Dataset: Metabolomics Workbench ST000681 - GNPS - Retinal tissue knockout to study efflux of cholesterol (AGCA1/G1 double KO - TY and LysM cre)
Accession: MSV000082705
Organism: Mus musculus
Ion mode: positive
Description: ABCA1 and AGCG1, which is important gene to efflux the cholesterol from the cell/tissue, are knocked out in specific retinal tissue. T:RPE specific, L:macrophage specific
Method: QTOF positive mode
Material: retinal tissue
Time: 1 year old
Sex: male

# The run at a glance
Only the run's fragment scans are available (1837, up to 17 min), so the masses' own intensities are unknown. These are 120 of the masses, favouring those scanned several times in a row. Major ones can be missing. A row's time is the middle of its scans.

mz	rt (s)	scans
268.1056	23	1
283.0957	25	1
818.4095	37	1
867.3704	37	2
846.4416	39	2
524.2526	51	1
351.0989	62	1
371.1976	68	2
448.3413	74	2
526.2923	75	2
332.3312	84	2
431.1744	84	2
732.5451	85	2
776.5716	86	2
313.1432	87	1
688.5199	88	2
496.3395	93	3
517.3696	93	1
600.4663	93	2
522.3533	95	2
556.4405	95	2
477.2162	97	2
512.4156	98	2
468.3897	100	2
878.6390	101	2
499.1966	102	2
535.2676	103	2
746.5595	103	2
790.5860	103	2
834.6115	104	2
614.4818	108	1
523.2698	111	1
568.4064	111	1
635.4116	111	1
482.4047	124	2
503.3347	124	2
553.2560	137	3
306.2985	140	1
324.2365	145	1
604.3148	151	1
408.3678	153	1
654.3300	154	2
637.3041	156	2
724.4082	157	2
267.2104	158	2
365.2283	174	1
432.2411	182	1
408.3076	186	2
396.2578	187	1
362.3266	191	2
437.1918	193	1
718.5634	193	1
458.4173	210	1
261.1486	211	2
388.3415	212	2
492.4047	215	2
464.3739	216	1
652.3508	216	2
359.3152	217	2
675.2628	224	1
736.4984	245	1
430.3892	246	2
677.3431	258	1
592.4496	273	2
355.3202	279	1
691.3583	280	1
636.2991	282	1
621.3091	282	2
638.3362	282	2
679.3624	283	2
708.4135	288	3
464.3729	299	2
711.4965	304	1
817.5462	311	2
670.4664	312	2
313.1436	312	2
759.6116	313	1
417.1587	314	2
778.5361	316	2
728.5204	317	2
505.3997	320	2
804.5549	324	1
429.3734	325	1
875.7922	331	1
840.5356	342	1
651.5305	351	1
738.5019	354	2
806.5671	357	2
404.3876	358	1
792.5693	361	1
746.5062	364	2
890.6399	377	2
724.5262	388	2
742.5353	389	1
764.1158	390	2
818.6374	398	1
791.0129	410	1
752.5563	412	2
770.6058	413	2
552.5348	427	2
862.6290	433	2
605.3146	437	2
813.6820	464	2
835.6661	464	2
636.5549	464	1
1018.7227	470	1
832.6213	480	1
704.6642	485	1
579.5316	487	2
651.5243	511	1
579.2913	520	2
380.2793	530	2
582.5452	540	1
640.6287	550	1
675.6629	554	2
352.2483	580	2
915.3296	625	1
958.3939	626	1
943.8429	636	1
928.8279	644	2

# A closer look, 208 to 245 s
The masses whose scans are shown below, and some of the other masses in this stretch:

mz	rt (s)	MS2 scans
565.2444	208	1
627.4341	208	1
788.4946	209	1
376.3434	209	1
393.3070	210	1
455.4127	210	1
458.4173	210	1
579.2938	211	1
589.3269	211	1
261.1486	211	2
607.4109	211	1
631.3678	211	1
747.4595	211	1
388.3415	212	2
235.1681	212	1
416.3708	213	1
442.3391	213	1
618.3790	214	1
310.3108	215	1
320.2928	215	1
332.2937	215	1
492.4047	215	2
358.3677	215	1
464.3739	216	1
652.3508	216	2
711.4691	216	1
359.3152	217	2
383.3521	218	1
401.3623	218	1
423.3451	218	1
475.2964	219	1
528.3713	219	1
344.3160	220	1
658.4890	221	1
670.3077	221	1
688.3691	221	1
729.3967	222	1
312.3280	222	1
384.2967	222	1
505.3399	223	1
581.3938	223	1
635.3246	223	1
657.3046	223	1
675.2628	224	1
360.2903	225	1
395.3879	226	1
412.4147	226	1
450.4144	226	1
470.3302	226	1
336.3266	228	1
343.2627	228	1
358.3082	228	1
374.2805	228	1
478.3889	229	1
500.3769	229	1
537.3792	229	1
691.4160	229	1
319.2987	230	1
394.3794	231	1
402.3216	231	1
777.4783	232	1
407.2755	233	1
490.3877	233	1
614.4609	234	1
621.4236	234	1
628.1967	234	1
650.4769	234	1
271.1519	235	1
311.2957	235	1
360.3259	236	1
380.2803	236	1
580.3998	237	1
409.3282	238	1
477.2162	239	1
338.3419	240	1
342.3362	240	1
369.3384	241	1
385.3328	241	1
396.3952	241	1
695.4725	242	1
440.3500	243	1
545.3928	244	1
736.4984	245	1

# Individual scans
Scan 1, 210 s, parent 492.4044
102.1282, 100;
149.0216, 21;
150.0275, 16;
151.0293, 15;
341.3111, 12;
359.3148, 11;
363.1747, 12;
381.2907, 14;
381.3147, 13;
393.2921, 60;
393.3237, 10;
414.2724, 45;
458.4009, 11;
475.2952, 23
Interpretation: Tentative composition C30H54NO4+. A better scan would help confirm this. Much of the strong signal is not assigned to this ion.

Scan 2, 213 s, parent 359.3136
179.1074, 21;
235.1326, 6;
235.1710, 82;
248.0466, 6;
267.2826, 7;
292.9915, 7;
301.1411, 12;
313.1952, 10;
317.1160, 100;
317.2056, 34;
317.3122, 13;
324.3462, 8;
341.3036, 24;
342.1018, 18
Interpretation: Tentative composition C21H43O4+. A better scan would help confirm this.

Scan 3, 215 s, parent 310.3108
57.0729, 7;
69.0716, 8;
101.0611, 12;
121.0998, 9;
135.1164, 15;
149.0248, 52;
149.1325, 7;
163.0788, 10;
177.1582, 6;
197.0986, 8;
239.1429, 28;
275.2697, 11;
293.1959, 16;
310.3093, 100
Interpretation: Tentative composition C20H40NO+. Another ion of the same compound would help confirm this.

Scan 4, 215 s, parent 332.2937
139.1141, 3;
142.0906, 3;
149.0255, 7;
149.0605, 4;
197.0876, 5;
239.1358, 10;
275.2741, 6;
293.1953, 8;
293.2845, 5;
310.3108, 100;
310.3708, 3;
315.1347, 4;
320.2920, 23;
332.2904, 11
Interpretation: Tentative composition C20H39NNaO+. Much of the strong signal is not assigned to this ion.

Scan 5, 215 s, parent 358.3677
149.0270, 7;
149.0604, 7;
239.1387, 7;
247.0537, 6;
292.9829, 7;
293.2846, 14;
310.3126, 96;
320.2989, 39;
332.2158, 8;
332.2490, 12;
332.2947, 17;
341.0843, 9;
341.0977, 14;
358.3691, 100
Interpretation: Tentative composition C22H48NO2+. Confidence 0.58.
Assigned peaks:
358.3691 = C22H48NO2+ (precursor)
310.3126 = C20H40NO+

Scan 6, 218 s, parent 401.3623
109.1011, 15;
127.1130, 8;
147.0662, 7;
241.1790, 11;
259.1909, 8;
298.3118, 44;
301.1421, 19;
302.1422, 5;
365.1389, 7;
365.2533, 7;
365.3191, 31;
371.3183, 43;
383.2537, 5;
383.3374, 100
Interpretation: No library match. No formula scored well. Fragments with one fitting formula: 127.1130 C8H15O+, 109.1011 C8H13+.

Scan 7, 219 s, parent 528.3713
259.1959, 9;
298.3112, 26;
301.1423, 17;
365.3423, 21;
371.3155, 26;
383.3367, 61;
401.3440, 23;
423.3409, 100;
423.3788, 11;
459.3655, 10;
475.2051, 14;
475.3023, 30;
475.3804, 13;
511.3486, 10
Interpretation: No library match. No formula scored well. Mass differences fit NH3 to 511.3486.

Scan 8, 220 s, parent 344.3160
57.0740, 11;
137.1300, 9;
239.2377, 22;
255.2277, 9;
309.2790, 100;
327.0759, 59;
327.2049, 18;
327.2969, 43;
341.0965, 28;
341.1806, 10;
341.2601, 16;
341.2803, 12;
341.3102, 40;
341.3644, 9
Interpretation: The ion is C20H42NO3+. Much of the strong signal is not assigned to this ion.

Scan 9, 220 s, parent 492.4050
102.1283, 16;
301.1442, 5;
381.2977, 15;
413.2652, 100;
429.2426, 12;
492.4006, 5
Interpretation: Tentative composition C30H54NO4+. A better scan would help confirm this. Much of the strong signal is not assigned to this ion.

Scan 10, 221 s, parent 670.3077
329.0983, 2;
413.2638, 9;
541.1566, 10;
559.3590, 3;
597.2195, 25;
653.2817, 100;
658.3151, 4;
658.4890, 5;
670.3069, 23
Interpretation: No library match. Formula candidates: C36H45N3NaO8+, score 0.16; C41H46ClFNO4+, score 0.12; C39H45FN3O4S+, score 0.09. Mass differences fit NH3 to 653.2817.

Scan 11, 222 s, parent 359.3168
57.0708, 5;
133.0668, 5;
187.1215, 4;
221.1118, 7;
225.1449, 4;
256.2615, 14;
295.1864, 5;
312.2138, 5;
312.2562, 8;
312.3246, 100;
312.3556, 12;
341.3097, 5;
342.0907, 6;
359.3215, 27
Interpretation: Tentative composition C21H43O4+. A better scan would help confirm this. Much of the strong signal is not assigned to this ion.

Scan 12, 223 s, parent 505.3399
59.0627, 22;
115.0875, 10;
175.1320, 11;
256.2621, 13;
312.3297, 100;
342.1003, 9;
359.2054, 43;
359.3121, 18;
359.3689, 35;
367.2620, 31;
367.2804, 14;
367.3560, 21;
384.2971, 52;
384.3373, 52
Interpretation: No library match. No formula scored well. Fragments with one fitting formula: 115.0875 C5H11N2O+.

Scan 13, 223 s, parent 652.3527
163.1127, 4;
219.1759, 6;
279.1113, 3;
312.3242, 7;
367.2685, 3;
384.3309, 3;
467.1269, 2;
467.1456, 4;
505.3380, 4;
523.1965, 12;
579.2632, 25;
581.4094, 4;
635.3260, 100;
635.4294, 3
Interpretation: Tentative composition C34H56NO7P2+. Confidence 0.57.
Assigned peaks:
635.3260 = C34H53O7P2+
579.2632 = C30H45O7P2+
219.1759 = C15H23O+

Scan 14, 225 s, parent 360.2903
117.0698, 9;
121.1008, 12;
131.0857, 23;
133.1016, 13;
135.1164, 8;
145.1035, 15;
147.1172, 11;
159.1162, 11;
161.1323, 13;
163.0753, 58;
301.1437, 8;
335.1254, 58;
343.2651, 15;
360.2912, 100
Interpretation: The ion is C23H38NO2+. Confidence 0.97.
Assigned peaks:
360.2912 = C23H38NO2+ (precursor)
343.2651 = C23H35O2+
163.0753 = C10H11O2+
161.1323 = C12H17+
159.1162 = C12H15+
147.1172 = C11H15+
135.1164 = C10H15+
133.1016 = C10H13+
131.0857 = C10H11+
121.1008 = C9H13+
117.0698 = C9H9+

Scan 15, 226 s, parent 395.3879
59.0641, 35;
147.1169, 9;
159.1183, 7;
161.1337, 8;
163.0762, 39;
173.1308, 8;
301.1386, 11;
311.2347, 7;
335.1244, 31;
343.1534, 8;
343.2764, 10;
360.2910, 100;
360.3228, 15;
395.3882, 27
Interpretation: Tentative composition C26H51O2+. Another ion of the same compound would help confirm this. Much of the strong signal is not assigned to this ion.

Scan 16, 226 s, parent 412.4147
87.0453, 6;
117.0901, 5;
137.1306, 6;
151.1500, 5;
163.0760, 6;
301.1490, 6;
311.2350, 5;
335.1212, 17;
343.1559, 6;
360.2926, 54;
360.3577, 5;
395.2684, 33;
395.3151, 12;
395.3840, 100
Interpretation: Tentative composition C26H54NO2+. A better scan would help confirm this.

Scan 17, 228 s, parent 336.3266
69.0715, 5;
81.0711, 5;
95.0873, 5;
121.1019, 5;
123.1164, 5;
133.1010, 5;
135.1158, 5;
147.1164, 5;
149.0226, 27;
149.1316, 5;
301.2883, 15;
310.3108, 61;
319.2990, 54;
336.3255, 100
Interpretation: Tentative composition C22H42NO+. A better scan would help confirm this. Confidence 0.79.
Assigned peaks:
336.3255 = C22H42NO+ (precursor)
319.2990 = C22H39O+
310.3108 = C20H40NO+
301.2883 = C22H37+
149.1316 = C11H17+
147.1164 = C11H15+
133.1010 = C10H13+
123.1164 = C9H15+
121.1019 = C9H13+
81.0711 = C6H9+

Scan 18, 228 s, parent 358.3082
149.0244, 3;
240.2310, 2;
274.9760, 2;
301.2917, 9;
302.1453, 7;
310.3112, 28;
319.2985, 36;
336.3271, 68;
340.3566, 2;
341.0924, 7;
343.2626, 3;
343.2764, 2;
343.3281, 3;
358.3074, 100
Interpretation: Tentative composition C22H41NNaO+. Another ion of the same compound would help confirm this.

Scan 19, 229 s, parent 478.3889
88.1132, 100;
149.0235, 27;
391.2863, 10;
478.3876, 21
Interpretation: Tentative composition C29H52NO4+. Confidence 0.83.
Assigned peaks:
478.3876 = C29H52NO4+ (precursor)
391.2863 = C24H39O4+
149.0235 = C8H5O3+
88.1132 = C5H14N+

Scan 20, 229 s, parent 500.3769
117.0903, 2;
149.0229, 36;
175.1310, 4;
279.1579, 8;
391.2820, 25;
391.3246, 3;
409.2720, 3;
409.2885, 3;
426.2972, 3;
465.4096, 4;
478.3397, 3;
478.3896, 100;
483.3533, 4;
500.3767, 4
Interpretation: Tentative composition C24H54NO9+. This spectrum alone may not be enough to confirm it. Much of the strong signal is not assigned to this ion.

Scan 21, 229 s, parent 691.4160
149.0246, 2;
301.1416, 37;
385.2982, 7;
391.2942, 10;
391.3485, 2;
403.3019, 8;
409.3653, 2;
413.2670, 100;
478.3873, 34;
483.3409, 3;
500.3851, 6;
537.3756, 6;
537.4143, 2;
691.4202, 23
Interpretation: Tentative composition C40H60NaO8+. A better scan would help confirm this. Confidence 0.64.
Assigned peaks:
691.4202 = C40H60NaO8+ (precursor)
403.3019 = C29H39O+
385.2982 = C22H41O5+
301.1416 = C16H22NaO4+

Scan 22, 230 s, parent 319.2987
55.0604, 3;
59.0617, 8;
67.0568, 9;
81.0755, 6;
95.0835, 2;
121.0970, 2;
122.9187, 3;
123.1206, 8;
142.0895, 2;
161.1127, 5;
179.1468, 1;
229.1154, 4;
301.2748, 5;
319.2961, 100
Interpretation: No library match. No formula scored well. Fragments with one fitting formula: 59.0617 C2H7N2+.

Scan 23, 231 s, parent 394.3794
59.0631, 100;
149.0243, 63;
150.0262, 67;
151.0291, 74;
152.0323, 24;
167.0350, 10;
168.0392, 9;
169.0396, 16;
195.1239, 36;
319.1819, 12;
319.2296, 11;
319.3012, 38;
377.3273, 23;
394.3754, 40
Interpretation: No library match. No formula scored well.

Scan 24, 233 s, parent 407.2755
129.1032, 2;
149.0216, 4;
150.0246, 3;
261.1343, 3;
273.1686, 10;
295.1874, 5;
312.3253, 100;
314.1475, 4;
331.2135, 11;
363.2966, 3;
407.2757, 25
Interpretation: Tentative composition C24H39O5+. A better scan would help confirm this. Much of the strong signal is not assigned to this ion.

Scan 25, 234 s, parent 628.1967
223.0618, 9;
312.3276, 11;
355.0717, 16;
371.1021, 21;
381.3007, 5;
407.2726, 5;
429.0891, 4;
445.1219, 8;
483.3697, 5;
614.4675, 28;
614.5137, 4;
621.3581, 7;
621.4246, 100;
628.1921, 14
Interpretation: Reads as siloxane background ion. A better scan would help confirm this. Confidence 0.92.

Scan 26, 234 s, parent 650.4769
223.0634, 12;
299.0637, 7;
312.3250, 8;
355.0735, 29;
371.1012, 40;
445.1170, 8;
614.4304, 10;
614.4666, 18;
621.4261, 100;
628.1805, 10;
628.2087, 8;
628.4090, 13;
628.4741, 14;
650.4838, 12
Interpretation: Reads as siloxane background ion. A better scan would help confirm this. Confidence 0.93.

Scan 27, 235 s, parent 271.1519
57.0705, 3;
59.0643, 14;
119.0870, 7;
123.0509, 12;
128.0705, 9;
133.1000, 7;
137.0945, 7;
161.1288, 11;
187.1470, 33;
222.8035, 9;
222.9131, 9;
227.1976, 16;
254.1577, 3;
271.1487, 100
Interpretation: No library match. No formula scored well. Fragments with one fitting formula: 119.0870 C9H11+, 57.0705 C4H9+.

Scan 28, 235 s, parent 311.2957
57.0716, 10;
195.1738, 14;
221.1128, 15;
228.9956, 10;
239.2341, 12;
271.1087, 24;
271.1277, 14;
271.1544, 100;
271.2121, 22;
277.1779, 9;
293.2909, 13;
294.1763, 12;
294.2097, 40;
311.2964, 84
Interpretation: Tentative composition C20H39O2+. A better scan would help confirm this. Much of the strong signal is not assigned to this ion.

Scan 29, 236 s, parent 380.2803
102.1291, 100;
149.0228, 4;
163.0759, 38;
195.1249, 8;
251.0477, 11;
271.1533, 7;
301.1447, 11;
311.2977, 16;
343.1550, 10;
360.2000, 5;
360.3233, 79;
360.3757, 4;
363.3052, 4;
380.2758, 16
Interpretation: Tentative composition C22H38NO4+. Confidence 0.68.
Assigned peaks:
163.0759 = C10H11O2+
149.0228 = C8H5O3+
102.1291 = C6H16N+

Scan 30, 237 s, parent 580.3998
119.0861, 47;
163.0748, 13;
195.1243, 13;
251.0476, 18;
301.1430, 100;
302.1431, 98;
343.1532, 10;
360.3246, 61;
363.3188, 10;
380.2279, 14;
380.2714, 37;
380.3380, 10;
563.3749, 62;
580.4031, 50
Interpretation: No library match. No formula scored well. Mass differences fit NH3 to 563.3749. Fragments with one fitting formula: 119.0861 C9H11+.

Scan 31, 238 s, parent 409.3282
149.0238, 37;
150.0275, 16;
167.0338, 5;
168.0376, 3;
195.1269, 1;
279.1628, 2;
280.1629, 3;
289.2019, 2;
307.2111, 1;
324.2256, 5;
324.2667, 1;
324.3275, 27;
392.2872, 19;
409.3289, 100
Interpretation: The ion is C23H46NaO4+. Another ion of the same compound would help confirm this.

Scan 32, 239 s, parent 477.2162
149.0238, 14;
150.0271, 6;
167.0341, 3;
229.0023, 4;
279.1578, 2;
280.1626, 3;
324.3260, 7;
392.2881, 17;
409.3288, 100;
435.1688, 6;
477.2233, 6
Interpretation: Tentative composition C22H39O7P2+. A better scan would help confirm this. Much of the strong signal is not assigned to this ion.

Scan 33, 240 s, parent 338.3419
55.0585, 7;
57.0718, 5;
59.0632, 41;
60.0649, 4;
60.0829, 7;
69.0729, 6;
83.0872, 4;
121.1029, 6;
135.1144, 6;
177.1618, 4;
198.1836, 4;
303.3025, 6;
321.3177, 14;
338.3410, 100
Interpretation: The ion is C22H44NO+. A better scan would help confirm this.

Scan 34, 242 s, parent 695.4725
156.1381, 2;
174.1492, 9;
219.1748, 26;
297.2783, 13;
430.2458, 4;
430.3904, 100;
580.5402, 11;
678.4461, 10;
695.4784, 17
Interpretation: Tentative composition C40H63N4O6+. Confidence 0.51.
Assigned peaks:
695.4784 = C40H63N4O6+ (precursor)
678.4461 = C40H60N3O6+
430.3904 = C25H52NO4+
219.1748 = C15H23O+
174.1492 = C9H20NO2+

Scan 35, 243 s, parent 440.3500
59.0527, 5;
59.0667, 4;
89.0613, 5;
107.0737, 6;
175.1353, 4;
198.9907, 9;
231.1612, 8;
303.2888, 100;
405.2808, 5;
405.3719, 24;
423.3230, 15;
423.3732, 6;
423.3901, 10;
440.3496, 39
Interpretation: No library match. Formula candidates: C24H46N3O4+, score 0.24.

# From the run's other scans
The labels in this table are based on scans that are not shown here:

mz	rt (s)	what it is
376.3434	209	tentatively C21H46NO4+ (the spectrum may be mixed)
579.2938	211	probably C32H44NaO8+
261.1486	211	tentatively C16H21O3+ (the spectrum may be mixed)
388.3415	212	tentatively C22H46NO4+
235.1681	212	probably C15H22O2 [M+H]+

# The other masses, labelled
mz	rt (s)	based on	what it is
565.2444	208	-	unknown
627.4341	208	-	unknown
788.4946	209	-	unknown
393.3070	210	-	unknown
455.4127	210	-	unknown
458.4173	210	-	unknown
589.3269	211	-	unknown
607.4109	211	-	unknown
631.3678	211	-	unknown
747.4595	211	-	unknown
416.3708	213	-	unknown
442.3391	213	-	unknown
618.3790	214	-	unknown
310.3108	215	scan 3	tentatively C20H40NO+
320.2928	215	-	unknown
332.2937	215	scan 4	tentatively C20H39NNaO+ (the spectrum may be mixed)
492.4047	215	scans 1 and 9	tentatively C30H54NO4+ (the spectrum may be mixed)
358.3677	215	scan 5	tentatively C22H48NO2+
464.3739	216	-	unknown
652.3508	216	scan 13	tentatively C34H56NO7P2+
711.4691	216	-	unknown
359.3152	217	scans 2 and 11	tentatively C21H43O4+
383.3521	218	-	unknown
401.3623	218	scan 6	unknown
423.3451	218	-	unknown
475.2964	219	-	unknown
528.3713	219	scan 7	unknown
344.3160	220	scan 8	probably C20H42NO3+ (the spectrum may be mixed)
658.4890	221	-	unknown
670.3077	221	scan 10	unknown
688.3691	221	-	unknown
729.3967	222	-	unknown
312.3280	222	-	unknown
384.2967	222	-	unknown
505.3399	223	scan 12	unknown
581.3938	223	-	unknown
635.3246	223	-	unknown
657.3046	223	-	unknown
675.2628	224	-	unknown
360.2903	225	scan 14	C23H38NO2+
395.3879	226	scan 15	tentatively C26H51O2+ (the spectrum may be mixed)
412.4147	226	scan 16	tentatively C26H54NO2+
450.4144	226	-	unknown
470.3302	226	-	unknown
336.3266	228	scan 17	tentatively C22H42NO+
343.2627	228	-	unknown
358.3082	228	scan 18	tentatively C22H41NNaO+
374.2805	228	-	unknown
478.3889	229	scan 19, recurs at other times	tentatively C29H52NO4+ (perhaps background, or a peak's tail)
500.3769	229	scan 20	tentatively C24H54NO9+ (the spectrum may be mixed)
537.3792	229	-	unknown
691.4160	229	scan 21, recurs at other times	tentatively C40H60NaO8+ (perhaps background, or a peak's tail)
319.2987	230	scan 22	unknown
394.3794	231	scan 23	unknown
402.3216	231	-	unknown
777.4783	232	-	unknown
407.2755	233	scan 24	tentatively C24H39O5+ (the spectrum may be mixed)
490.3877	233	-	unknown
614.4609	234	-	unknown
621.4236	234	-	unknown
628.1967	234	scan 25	probably a siloxane background ion
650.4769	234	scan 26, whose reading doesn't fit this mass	unknown
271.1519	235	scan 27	unknown
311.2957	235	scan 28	tentatively C20H39O2+ (the spectrum may be mixed)
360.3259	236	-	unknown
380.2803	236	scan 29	tentatively C22H38NO4+
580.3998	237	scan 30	unknown
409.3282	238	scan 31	probably C23H46NaO4+
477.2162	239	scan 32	tentatively C22H39O7P2+ (the spectrum may be mixed)
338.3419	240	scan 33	probably C22H44NO+
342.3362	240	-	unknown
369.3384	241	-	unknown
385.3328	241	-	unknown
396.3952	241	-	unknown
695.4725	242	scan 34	tentatively C40H63N4O6+
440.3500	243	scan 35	unknown
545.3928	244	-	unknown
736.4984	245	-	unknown